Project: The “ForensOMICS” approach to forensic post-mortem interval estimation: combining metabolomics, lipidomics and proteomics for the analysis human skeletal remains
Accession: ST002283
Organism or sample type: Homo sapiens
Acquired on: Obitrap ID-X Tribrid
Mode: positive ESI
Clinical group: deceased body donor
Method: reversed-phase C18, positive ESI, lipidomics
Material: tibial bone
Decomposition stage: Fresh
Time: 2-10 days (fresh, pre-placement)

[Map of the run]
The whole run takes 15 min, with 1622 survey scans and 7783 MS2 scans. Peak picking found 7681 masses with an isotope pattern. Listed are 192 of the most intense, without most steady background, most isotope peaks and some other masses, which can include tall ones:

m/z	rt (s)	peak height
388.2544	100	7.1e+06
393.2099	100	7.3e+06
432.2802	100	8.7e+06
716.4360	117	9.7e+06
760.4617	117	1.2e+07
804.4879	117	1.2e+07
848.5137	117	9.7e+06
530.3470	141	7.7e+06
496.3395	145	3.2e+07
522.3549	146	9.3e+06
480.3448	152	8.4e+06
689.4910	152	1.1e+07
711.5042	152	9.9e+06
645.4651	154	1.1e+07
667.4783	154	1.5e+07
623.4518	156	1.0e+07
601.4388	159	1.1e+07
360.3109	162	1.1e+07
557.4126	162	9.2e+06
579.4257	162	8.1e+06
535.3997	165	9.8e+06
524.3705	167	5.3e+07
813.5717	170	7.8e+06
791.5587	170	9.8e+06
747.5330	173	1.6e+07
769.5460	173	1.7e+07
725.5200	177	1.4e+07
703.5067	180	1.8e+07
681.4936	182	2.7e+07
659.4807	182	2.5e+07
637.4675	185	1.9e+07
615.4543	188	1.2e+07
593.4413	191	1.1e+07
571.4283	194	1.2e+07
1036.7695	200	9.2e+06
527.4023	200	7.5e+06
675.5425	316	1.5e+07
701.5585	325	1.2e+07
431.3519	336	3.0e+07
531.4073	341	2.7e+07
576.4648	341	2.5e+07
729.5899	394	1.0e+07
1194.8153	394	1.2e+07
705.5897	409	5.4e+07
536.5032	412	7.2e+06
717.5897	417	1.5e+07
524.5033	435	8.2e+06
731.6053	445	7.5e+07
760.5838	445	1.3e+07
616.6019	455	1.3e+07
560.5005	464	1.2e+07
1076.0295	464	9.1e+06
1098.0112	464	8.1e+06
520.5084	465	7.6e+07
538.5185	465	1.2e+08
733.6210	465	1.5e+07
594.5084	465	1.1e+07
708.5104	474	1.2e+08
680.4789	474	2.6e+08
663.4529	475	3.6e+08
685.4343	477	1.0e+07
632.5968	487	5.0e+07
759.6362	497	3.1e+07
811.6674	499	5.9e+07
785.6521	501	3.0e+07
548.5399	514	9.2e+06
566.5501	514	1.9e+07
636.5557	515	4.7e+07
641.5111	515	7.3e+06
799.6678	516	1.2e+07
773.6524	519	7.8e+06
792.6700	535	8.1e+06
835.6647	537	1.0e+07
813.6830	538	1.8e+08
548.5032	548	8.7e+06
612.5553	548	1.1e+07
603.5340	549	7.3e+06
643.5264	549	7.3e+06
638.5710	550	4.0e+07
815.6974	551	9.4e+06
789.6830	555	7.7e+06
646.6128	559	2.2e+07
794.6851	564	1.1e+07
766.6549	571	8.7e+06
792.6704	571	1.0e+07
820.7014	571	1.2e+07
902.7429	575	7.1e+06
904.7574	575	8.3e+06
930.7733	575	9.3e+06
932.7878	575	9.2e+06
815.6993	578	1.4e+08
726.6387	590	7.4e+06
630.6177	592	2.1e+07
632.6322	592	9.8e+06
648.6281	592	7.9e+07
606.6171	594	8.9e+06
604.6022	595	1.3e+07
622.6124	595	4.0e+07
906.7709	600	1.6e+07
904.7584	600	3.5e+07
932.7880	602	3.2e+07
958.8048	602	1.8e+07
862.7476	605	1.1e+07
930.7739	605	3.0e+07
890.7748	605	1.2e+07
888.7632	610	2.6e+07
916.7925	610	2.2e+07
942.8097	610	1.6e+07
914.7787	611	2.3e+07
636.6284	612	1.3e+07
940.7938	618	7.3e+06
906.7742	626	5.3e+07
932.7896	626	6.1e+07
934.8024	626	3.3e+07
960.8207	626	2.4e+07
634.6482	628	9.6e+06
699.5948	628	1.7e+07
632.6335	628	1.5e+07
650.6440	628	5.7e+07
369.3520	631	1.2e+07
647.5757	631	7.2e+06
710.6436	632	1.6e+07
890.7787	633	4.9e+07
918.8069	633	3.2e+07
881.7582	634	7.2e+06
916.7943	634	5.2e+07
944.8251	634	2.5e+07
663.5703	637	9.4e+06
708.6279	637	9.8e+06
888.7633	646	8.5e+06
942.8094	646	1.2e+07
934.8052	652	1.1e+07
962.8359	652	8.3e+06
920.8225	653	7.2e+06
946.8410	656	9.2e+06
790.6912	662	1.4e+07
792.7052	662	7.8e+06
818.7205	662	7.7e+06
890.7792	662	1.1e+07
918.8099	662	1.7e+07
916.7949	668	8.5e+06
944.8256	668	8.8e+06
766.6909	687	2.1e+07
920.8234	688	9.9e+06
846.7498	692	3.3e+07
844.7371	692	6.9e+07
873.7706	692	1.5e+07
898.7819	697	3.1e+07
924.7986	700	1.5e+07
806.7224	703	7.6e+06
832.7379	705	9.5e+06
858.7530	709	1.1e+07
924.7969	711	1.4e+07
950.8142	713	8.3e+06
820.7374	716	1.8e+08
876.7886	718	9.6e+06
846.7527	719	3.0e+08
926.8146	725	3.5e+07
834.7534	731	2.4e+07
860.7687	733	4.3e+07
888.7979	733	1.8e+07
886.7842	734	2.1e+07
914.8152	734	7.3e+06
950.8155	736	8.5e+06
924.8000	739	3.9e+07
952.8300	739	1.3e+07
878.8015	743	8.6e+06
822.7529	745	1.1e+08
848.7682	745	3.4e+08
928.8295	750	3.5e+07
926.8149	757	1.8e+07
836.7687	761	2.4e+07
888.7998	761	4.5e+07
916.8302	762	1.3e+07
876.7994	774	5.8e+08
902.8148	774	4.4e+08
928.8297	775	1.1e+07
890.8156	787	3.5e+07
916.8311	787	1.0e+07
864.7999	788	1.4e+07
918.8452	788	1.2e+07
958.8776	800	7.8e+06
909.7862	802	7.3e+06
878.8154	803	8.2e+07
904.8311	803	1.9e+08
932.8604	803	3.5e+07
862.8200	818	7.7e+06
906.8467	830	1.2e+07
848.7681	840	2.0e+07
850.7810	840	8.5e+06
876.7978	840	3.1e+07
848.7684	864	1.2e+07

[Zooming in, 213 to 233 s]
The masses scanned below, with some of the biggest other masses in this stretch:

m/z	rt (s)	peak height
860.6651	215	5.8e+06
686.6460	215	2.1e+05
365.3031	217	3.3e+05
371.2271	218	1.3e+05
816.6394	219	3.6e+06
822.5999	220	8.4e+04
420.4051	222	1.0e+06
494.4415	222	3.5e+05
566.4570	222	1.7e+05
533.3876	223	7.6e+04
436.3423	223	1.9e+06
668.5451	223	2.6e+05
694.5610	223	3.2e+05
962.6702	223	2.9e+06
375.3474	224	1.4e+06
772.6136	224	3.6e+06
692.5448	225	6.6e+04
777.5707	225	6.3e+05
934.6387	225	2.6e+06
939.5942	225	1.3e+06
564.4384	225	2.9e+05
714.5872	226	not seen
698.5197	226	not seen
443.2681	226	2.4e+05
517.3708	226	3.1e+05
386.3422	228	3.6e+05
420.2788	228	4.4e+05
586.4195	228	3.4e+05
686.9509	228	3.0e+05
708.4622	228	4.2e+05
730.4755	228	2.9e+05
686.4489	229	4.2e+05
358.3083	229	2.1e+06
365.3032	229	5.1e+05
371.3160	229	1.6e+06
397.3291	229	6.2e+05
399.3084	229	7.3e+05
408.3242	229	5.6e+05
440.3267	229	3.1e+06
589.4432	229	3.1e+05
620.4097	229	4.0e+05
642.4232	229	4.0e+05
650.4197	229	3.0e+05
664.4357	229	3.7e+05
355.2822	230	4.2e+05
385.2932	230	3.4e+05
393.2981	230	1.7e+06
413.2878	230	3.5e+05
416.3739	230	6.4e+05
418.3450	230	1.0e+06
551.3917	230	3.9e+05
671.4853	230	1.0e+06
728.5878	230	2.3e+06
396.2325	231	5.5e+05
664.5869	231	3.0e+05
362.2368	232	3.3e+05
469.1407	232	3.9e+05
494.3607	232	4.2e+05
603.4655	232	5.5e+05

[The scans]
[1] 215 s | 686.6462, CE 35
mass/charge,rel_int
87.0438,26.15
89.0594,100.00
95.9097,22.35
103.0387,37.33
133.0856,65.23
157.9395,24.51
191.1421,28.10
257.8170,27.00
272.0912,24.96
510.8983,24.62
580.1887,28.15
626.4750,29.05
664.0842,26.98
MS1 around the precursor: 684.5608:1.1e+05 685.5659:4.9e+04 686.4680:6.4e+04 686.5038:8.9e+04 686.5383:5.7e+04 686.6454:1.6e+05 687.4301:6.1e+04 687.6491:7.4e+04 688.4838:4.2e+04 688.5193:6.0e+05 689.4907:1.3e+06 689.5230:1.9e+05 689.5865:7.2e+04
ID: Fragments with one fitting formula: 103.0387 C4H7O3+, 89.0594 C4H9O2+, 87.0438 C4H7O2+. Formula: undetermined. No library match. The spectrum may be mixed.

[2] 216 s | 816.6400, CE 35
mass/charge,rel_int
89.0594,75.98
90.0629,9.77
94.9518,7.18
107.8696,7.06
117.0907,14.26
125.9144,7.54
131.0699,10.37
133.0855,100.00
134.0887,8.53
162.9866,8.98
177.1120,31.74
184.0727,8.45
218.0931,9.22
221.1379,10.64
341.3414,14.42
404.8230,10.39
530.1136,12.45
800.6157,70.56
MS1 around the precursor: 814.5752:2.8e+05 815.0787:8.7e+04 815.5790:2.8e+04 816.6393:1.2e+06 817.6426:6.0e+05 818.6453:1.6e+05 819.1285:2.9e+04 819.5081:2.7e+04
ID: Likely formula C42H86O13 ([M+NH4]+, ion C42H90NO13+). (p = 0.96). Likely class: Organooxygen compounds.
Assigned peaks: m/z 341.3414 C22H45O2+; m/z 221.1379 C10H21O5+; m/z 177.1120 C8H17O4+; m/z 162.9866 C4H3O7+; m/z 131.0699 C6H11O3+; m/z 117.0907 C6H13O2+; m/z 89.0594 C4H9O2+
Chance of each structure for C42H86O13 [M+NH4]+: CCCCCCCCCCCCCCCCCCOCCOCCOCCOCCOCCOCCOCCOCCOCCOCCOCCOCCO, p=0.50; CCCCCCCCC(CCCCCCCC)COCCOCCOCCOCCOCCOCCOCCOCCOCCOCCOCCOCCO, p=0.03; something else, p=0.47

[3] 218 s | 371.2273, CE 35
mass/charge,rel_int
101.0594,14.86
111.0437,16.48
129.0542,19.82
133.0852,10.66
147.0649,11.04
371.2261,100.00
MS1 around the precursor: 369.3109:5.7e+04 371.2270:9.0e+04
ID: Ion C16H35O9+; neutral C16H34O9, RDBE 0; structure open.
Assigned peaks: m/z 371.2261 C16H35O9+ (precursor); m/z 147.0649 C6H11O4+; m/z 129.0542 C6H9O3+; m/z 111.0437 C6H7O2+; m/z 101.0594 C5H9O2+

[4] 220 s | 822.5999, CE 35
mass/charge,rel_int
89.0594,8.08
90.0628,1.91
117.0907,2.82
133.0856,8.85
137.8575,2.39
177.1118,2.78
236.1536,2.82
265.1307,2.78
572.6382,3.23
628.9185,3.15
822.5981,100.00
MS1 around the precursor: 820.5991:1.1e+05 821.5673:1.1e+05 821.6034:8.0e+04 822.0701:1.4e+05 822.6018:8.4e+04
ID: Best ion formula, uncertain: C47H85NO8P+. The spectrum may be mixed.
Assigned peaks: m/z 822.5981 C47H85NO8P+ (precursor); m/z 265.1307 C14H19NO4+•; m/z 117.0907 C6H13O2+

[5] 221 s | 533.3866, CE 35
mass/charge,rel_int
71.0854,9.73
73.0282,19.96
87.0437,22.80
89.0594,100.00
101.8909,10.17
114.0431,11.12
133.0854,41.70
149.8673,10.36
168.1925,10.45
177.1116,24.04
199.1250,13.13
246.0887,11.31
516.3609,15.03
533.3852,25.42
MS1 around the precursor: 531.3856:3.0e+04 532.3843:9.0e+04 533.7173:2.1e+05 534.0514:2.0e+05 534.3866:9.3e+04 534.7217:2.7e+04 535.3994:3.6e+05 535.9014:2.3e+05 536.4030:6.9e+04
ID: Fragments with one fitting formula: 89.0594 C4H9O2+, 87.0437 C4H7O2+, 73.0282 C3H5O2+, 71.0854 C5H11+. Formula: undetermined. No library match.

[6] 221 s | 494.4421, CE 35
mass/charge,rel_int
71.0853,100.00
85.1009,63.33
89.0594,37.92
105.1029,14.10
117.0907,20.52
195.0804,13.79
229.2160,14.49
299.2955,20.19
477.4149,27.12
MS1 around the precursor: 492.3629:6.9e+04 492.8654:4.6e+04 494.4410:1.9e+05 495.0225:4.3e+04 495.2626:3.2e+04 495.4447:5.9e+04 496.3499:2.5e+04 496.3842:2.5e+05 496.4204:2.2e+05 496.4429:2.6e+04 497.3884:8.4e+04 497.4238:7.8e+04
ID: Precursor loses NH3 to 477.4149. Fragments with one fitting formula: 117.0907 C6H13O2+, 89.0594 C4H9O2+, 85.1009 C6H13+, 71.0853 C5H11+. Formula: undetermined. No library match.

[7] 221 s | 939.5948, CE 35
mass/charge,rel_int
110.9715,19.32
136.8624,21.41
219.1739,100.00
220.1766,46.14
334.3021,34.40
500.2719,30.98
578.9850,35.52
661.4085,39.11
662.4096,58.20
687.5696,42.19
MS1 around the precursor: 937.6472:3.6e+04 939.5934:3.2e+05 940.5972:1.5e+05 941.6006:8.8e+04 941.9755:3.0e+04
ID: Tentatively CC(C)(C)c1cc(CCC(=O)OCC(CO)(COC(=O)CCc2cc(C(C)(C)C)c(O)c(C(C)(C)C)c2)COC(=O)CCc2cc(C(C)(C)C)c(O)c(C(C)(C)C)c2)cc(C(C)(C)C)c1O (C56H84O10, [M+Na]+).

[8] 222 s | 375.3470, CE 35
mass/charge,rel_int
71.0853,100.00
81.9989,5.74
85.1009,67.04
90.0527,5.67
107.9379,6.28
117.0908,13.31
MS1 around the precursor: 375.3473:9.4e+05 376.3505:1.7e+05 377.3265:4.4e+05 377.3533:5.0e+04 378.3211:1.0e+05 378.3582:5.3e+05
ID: Best ion formula, uncertain: C22H47O4+. A better scan would help confirm this. (p = 0.83).
Assigned peaks: m/z 117.0908 C6H13O2+; m/z 85.1009 C6H13+; m/z 71.0853 C5H11+

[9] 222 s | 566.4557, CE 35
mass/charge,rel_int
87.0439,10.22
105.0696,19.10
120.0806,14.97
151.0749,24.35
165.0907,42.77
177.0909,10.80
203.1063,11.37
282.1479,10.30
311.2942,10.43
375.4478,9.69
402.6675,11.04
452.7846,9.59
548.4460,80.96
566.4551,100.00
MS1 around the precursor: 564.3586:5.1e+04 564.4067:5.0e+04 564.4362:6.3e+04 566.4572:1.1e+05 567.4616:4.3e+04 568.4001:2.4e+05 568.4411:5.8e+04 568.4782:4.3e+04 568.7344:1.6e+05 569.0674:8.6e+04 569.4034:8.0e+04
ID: Best ion formula, uncertain: C37H60NO3+. (p = 0.66).
Assigned peaks: m/z 566.4551 C37H60NO3+ (precursor); m/z 548.4460 C37H58NO2+ loss of H2O; m/z 311.2942 C20H39O2+; m/z 282.1479 C18H20NO2+; m/z 203.1063 C13H15O2+; m/z 177.0909 C11H13O2+; m/z 165.0907 C10H13O2+; m/z 151.0749 C9H11O2+; m/z 120.0806 C8H10N+; m/z 105.0696 C8H9+; m/z 87.0439 C4H7O2+

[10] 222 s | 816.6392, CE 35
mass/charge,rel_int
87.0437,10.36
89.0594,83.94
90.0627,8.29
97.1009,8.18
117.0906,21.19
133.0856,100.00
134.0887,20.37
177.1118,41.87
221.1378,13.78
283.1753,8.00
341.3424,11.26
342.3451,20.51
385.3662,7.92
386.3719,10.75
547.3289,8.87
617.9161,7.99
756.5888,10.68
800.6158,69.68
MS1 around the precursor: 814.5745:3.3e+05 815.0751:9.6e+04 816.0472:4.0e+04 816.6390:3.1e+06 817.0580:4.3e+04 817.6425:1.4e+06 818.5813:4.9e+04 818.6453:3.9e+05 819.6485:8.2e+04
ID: Likely formula C42H86O13 ([M+NH4]+, ion C42H90NO13+). (p = 0.96).
Assigned peaks: m/z 547.3289 C24H51O13+; m/z 385.3662 C24H49O3+; m/z 283.1753 C12H27O7+; m/z 221.1378 C10H21O5+; m/z 177.1118 C8H17O4+; m/z 117.0906 C6H13O2+; m/z 97.1009 C7H13+; m/z 89.0594 C4H9O2+; m/z 87.0437 C4H7O2+
Chance of each structure for C42H86O13 [M+NH4]+: CCCCCCCCCCCCCCCCCCOCCOCCOCCOCCOCCOCCOCCOCCOCCOCCOCCOCCO, p=0.50; CCCCCCCCC(CCCCCCCC)COCCOCCOCCOCCOCCOCCOCCOCCOCCOCCOCCOCCO, p=0.03; something else, p=0.47

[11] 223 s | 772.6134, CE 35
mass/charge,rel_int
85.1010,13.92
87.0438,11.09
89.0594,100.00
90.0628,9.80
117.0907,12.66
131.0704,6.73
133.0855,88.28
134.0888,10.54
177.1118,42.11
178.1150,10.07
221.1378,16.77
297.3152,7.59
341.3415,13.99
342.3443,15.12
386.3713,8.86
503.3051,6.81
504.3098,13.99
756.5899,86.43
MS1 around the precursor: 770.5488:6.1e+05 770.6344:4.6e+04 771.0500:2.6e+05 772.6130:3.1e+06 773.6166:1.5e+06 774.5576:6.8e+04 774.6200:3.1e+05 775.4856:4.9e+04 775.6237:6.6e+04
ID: Likely formula C40H82O12 ([M+NH4]+, ion C40H86NO12+). (p = 0.94).
Assigned peaks: m/z 503.3051 C22H47O12+; m/z 341.3415 C22H45O2+; m/z 297.3152 C20H41O+; m/z 221.1378 C10H21O5+; m/z 177.1118 C8H17O4+; m/z 131.0704 C6H11O3+; m/z 117.0907 C6H13O2+; m/z 89.0594 C4H9O2+; m/z 87.0438 C4H7O2+; m/z 85.1010 C6H13+
Chance of each structure for C40H82O12 [M+NH4]+: CCCCCCCCCCCCCCCCCCOCCOCCOCCOCCOCCOCCOCCOCCOCCOCCOCCO, p=0.49; something else, p=0.51

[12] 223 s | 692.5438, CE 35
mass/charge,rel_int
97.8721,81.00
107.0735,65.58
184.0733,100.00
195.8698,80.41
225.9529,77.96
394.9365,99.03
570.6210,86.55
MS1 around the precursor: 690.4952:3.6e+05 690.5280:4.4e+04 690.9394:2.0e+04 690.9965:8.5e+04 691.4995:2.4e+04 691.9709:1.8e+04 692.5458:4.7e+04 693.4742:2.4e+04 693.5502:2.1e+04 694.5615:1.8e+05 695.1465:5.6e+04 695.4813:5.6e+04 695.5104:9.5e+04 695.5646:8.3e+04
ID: Likely inorganic or metal-containing ion. (p = 0.65)

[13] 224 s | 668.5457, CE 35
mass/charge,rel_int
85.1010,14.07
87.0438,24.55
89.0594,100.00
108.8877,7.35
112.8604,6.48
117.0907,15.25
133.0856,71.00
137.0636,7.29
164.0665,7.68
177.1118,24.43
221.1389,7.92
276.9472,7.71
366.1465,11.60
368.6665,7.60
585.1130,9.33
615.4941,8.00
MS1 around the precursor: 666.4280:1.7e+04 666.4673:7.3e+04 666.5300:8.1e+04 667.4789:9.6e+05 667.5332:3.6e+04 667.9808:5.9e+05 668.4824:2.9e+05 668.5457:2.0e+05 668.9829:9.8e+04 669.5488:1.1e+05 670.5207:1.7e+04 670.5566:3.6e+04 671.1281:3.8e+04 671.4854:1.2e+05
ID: Best ion formula, uncertain: C39H74NO7+. (p = 0.53) The spectrum may be mixed.
Assigned peaks: m/z 615.4941 C39H67O5+ loss of 2 H2O + NH3; m/z 117.0907 C6H13O2+; m/z 87.0438 C4H7O2+; m/z 85.1010 C6H13+

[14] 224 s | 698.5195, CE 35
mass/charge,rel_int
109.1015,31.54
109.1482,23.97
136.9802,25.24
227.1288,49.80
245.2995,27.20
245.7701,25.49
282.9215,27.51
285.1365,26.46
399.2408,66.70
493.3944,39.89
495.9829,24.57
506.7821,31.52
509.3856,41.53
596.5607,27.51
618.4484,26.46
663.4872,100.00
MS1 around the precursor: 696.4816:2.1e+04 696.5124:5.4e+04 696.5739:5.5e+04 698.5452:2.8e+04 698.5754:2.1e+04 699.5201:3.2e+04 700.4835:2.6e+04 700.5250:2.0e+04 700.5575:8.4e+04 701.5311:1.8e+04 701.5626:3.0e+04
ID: Best ion formula, uncertain: C39H72NO9+. A better scan would help confirm this.

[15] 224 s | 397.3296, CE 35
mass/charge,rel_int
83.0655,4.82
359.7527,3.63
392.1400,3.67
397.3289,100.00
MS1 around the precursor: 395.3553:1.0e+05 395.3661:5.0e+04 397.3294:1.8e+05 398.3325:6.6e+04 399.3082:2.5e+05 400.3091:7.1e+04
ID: Best ion formula, uncertain: C22H46NaO4+. Another ion of the same compound would help confirm this.

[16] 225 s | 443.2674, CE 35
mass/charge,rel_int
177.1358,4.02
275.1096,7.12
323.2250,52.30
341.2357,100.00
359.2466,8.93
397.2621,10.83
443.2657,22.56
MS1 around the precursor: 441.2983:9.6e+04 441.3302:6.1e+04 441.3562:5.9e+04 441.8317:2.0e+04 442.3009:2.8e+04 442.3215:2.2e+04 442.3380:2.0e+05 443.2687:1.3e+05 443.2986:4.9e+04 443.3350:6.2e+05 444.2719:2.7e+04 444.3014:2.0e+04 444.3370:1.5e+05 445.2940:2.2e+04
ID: Ranked ion formulas (unconfirmed): C21H39N4O4S+ 0.25. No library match. The spectrum may be mixed.

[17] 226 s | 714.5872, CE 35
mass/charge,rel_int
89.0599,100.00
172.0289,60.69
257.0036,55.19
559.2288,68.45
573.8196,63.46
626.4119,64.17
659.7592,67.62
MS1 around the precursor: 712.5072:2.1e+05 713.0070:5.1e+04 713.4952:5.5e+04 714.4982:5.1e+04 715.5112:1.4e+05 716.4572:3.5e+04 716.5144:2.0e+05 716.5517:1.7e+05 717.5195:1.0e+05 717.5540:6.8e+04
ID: Best ion formula, uncertain: C41H80NO8+.

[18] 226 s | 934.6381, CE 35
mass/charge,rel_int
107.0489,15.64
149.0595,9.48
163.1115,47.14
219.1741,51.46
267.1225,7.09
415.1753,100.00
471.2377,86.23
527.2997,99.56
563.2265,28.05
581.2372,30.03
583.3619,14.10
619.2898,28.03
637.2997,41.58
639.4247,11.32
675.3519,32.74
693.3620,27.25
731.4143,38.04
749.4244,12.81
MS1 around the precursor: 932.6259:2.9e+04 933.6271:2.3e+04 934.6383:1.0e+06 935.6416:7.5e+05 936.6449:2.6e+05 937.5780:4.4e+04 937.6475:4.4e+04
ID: Elutes with scan 7, and together they fit one molecule, C56H84O10, as [M+Na]+ there and [M+NH4]+ here. Tentatively CC(C)(C)c1cc(CCC(=O)OCC(CO)(COC(=O)CCc2cc(C(C)(C)C)c(O)c(C(C)(C)C)c2)COC(=O)CCc2cc(C(C)(C)C)c(O)c(C(C)(C)C)c2)cc(C(C)(C)C)c1O (C56H84O10, [M+NH4]+). (p = 0.53).
Assigned peaks: m/z 749.4244 C44H61O10+ loss of C12H27N; m/z 693.3620 C40H53O10+; m/z 639.4247 C39H59O7+; m/z 637.2997 C36H45O10+; m/z 583.3619 C35H51O7+; m/z 581.2372 C32H37O10+; m/z 527.2997 C31H43O7+; m/z 471.2377 C27H35O7+; m/z 415.1753 C23H27O7+; m/z 267.1225 C14H19O5+; m/z 219.1741 C15H23O+; m/z 163.1115 C11H15O+; m/z 149.0595 C9H9O2+; m/z 107.0489 C7H7O+
Chance of each structure for C56H84O10 [M+NH4]+: CC(C)(C)c1cc(CCC(=O)OCC(CO)(COC(=O)CCc2cc(C(C)(C)C)c(O)c(C(C)(C)C)c2)COC(=O)CCc2cc(C(C)(C)C)c(O)c(C(C)(C)C)c2)cc(C(C)(C)C)c1O, p=0.53; something else, p=0.47

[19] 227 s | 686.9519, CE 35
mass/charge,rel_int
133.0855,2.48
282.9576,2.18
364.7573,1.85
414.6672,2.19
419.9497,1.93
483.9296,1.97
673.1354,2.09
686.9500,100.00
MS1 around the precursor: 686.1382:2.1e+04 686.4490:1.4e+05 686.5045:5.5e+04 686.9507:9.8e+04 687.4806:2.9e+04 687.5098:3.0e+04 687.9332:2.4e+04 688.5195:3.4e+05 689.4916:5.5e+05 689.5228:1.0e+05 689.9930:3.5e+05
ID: Likely inorganic or metal-containing ion. (p = 0.65) The spectrum may be mixed.

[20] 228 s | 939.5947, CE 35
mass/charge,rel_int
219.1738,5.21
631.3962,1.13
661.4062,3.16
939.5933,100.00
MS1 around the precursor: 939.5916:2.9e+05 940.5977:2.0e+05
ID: Best ion formula, uncertain: C56H84NaO10+. (p = 0.51).
Assigned peaks: m/z 939.5933 C56H84NaO10+ (precursor); m/z 219.1738 C15H23O+
Chance of each structure for C56H84O10 [M+Na]+: CC(C)(C)c1cc(CCC(=O)OCC(CO)(COC(=O)CCc2cc(C(C)(C)C)c(O)c(C(C)(C)C)c2)COC(=O)CCc2cc(C(C)(C)C)c(O)c(C(C)(C)C)c2)cc(C(C)(C)C)c1O, p=0.39; something else, p=0.61

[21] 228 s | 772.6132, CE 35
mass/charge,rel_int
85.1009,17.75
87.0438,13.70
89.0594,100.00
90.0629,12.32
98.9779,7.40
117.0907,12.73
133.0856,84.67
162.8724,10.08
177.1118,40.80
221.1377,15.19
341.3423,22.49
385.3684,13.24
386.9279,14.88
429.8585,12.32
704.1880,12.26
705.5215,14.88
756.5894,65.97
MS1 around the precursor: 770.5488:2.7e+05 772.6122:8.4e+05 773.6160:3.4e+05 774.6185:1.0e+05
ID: Likely formula C40H82O12 ([M+NH4]+, ion C40H86NO12+). (p = 0.93).
Assigned peaks: m/z 385.3684 C27H47N+•; m/z 221.1377 C10H21O5+; m/z 177.1118 C8H17O4+; m/z 117.0907 C6H13O2+; m/z 89.0594 C4H9O2+; m/z 87.0438 C4H7O2+; m/z 85.1009 C6H13+
Chance of each structure for C40H82O12 [M+NH4]+: CCCCCCCCCCCCCCCCCCOCCOCCOCCOCCOCCOCCOCCOCCOCCOCCOCCO, p=0.49; something else, p=0.51

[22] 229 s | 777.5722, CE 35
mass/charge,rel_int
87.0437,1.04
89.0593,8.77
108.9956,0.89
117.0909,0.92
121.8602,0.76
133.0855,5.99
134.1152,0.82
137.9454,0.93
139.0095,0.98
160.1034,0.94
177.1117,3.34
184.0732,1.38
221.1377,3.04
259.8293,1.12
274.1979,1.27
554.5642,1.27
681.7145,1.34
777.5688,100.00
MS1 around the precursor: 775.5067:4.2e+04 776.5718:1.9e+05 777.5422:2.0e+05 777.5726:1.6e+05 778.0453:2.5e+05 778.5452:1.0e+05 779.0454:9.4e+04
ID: Comes out with scan 11, and together they fit one molecule, C40H82O12, as [M+NH4]+ there and [M+Na]+ here. Without that clue: Fragments with one fitting formula: 117.0909 C6H13O2+, 89.0593 C4H9O2+, 87.0437 C4H7O2+. Formula: undetermined. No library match. The spectrum may be mixed.

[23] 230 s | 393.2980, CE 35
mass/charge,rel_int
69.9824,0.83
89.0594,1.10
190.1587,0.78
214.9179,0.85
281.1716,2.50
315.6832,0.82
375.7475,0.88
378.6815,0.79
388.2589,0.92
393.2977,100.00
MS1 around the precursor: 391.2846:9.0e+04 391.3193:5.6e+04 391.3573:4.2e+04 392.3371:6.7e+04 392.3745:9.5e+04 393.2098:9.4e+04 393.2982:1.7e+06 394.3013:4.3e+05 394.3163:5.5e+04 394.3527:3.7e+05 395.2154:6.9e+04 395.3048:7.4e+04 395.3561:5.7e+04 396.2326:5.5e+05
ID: Ion formula C22H42NaO4+; adduct and structure open. Another ion of the same compound would help confirm this.

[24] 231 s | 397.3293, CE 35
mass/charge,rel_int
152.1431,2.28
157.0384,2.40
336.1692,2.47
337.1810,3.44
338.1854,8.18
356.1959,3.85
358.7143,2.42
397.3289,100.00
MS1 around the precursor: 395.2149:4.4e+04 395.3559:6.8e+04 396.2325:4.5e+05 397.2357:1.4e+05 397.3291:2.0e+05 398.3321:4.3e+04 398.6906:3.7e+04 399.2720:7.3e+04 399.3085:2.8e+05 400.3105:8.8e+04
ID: Best ion formula, uncertain: C22H46NaO4+. Another ion of the same compound would help confirm this.

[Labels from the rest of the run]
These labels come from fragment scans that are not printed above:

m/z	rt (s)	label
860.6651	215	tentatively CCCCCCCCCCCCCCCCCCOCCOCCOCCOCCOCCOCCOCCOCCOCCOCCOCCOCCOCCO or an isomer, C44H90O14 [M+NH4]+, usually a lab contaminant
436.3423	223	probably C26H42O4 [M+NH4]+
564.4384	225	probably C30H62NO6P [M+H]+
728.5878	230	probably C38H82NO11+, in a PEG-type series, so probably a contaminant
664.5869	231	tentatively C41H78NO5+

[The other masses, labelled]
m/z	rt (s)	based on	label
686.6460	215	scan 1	unassigned
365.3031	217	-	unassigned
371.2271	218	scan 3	C16H35O9+
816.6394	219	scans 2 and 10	probably C42H86O13 [M+NH4]+, in a PEG-type series, so probably a contaminant
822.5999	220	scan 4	tentatively C47H85NO8P+ (the spectrum may be mixed)
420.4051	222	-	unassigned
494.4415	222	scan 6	unassigned
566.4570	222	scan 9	tentatively C37H60NO3+
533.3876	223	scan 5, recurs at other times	unassigned (perhaps background, or a peak's tail)
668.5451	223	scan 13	tentatively C39H74NO7+ (the spectrum may be mixed)
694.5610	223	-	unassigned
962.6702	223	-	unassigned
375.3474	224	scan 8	tentatively C22H47O4+
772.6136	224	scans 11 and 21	probably C40H82O12 [M+NH4]+, in a PEG-type series, so probably a contaminant
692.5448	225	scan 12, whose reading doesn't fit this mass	unassigned
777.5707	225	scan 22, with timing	probably [M+Na]+ of the molecule that gives 772.6136 (C40H82O12), in a PEG-type series, so probably a contaminant
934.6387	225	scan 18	tentatively CC(C)(C)c1cc(CCC(=O)OCC(CO)(COC(=O)CCc2cc(C(C)(C)C)c(O)c(C(C)(C)C)c2)COC(=O)CCc2cc(C(C)(C)C)c(O)c(C(C)(C)C)c2)cc(C(C)(C)C)c1O, C56H84O10 [M+NH4]+, usually a lab contaminant
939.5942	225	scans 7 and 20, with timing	probably [M+Na]+ of the molecule that gives 934.6387 (C56H84O10), usually a lab contaminant
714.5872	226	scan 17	tentatively C41H80NO8+ (not in the survey scan, so doubtful)
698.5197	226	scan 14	tentatively C39H72NO9+ (not in the survey scan, so doubtful)
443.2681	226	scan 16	unassigned
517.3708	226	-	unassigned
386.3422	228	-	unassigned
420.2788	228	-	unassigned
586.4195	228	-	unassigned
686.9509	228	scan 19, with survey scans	probably an isotope peak of 686.4489
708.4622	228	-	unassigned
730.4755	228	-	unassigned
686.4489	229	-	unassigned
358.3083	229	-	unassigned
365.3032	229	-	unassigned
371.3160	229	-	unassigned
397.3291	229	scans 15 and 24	tentatively C22H46NaO4+
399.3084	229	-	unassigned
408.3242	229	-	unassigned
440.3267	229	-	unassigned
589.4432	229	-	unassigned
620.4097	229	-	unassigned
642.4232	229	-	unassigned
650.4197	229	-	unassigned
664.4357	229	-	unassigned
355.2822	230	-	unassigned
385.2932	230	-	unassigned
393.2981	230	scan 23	probably C22H42NaO4+
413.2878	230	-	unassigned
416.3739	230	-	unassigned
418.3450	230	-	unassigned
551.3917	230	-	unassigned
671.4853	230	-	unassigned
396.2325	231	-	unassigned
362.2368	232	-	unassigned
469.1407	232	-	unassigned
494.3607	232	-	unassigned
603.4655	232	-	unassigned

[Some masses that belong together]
- At 224 s, 2 masses probably come from one molecule, C40H82O12, in a PEG-type series, so probably a contaminant: 772.6136 [M+NH4]+ and 777.5707 [M+Na]+.
- At 225 s, 2 masses probably come from one molecule, tentatively CC(C)(C)c1cc(CCC(=O)OCC(CO)(COC(=O)CCc2cc(C(C)(C)C)c(O)c(C(C)(C)C)c2)COC(=O)CCc2cc(C(C)(C)C)c(O)c(C(C)(C)C)c2)cc(C(C)(C)C)c1O (C56H84O10), usually a lab contaminant: 934.6387 [M+NH4]+ and 939.5942 [M+Na]+.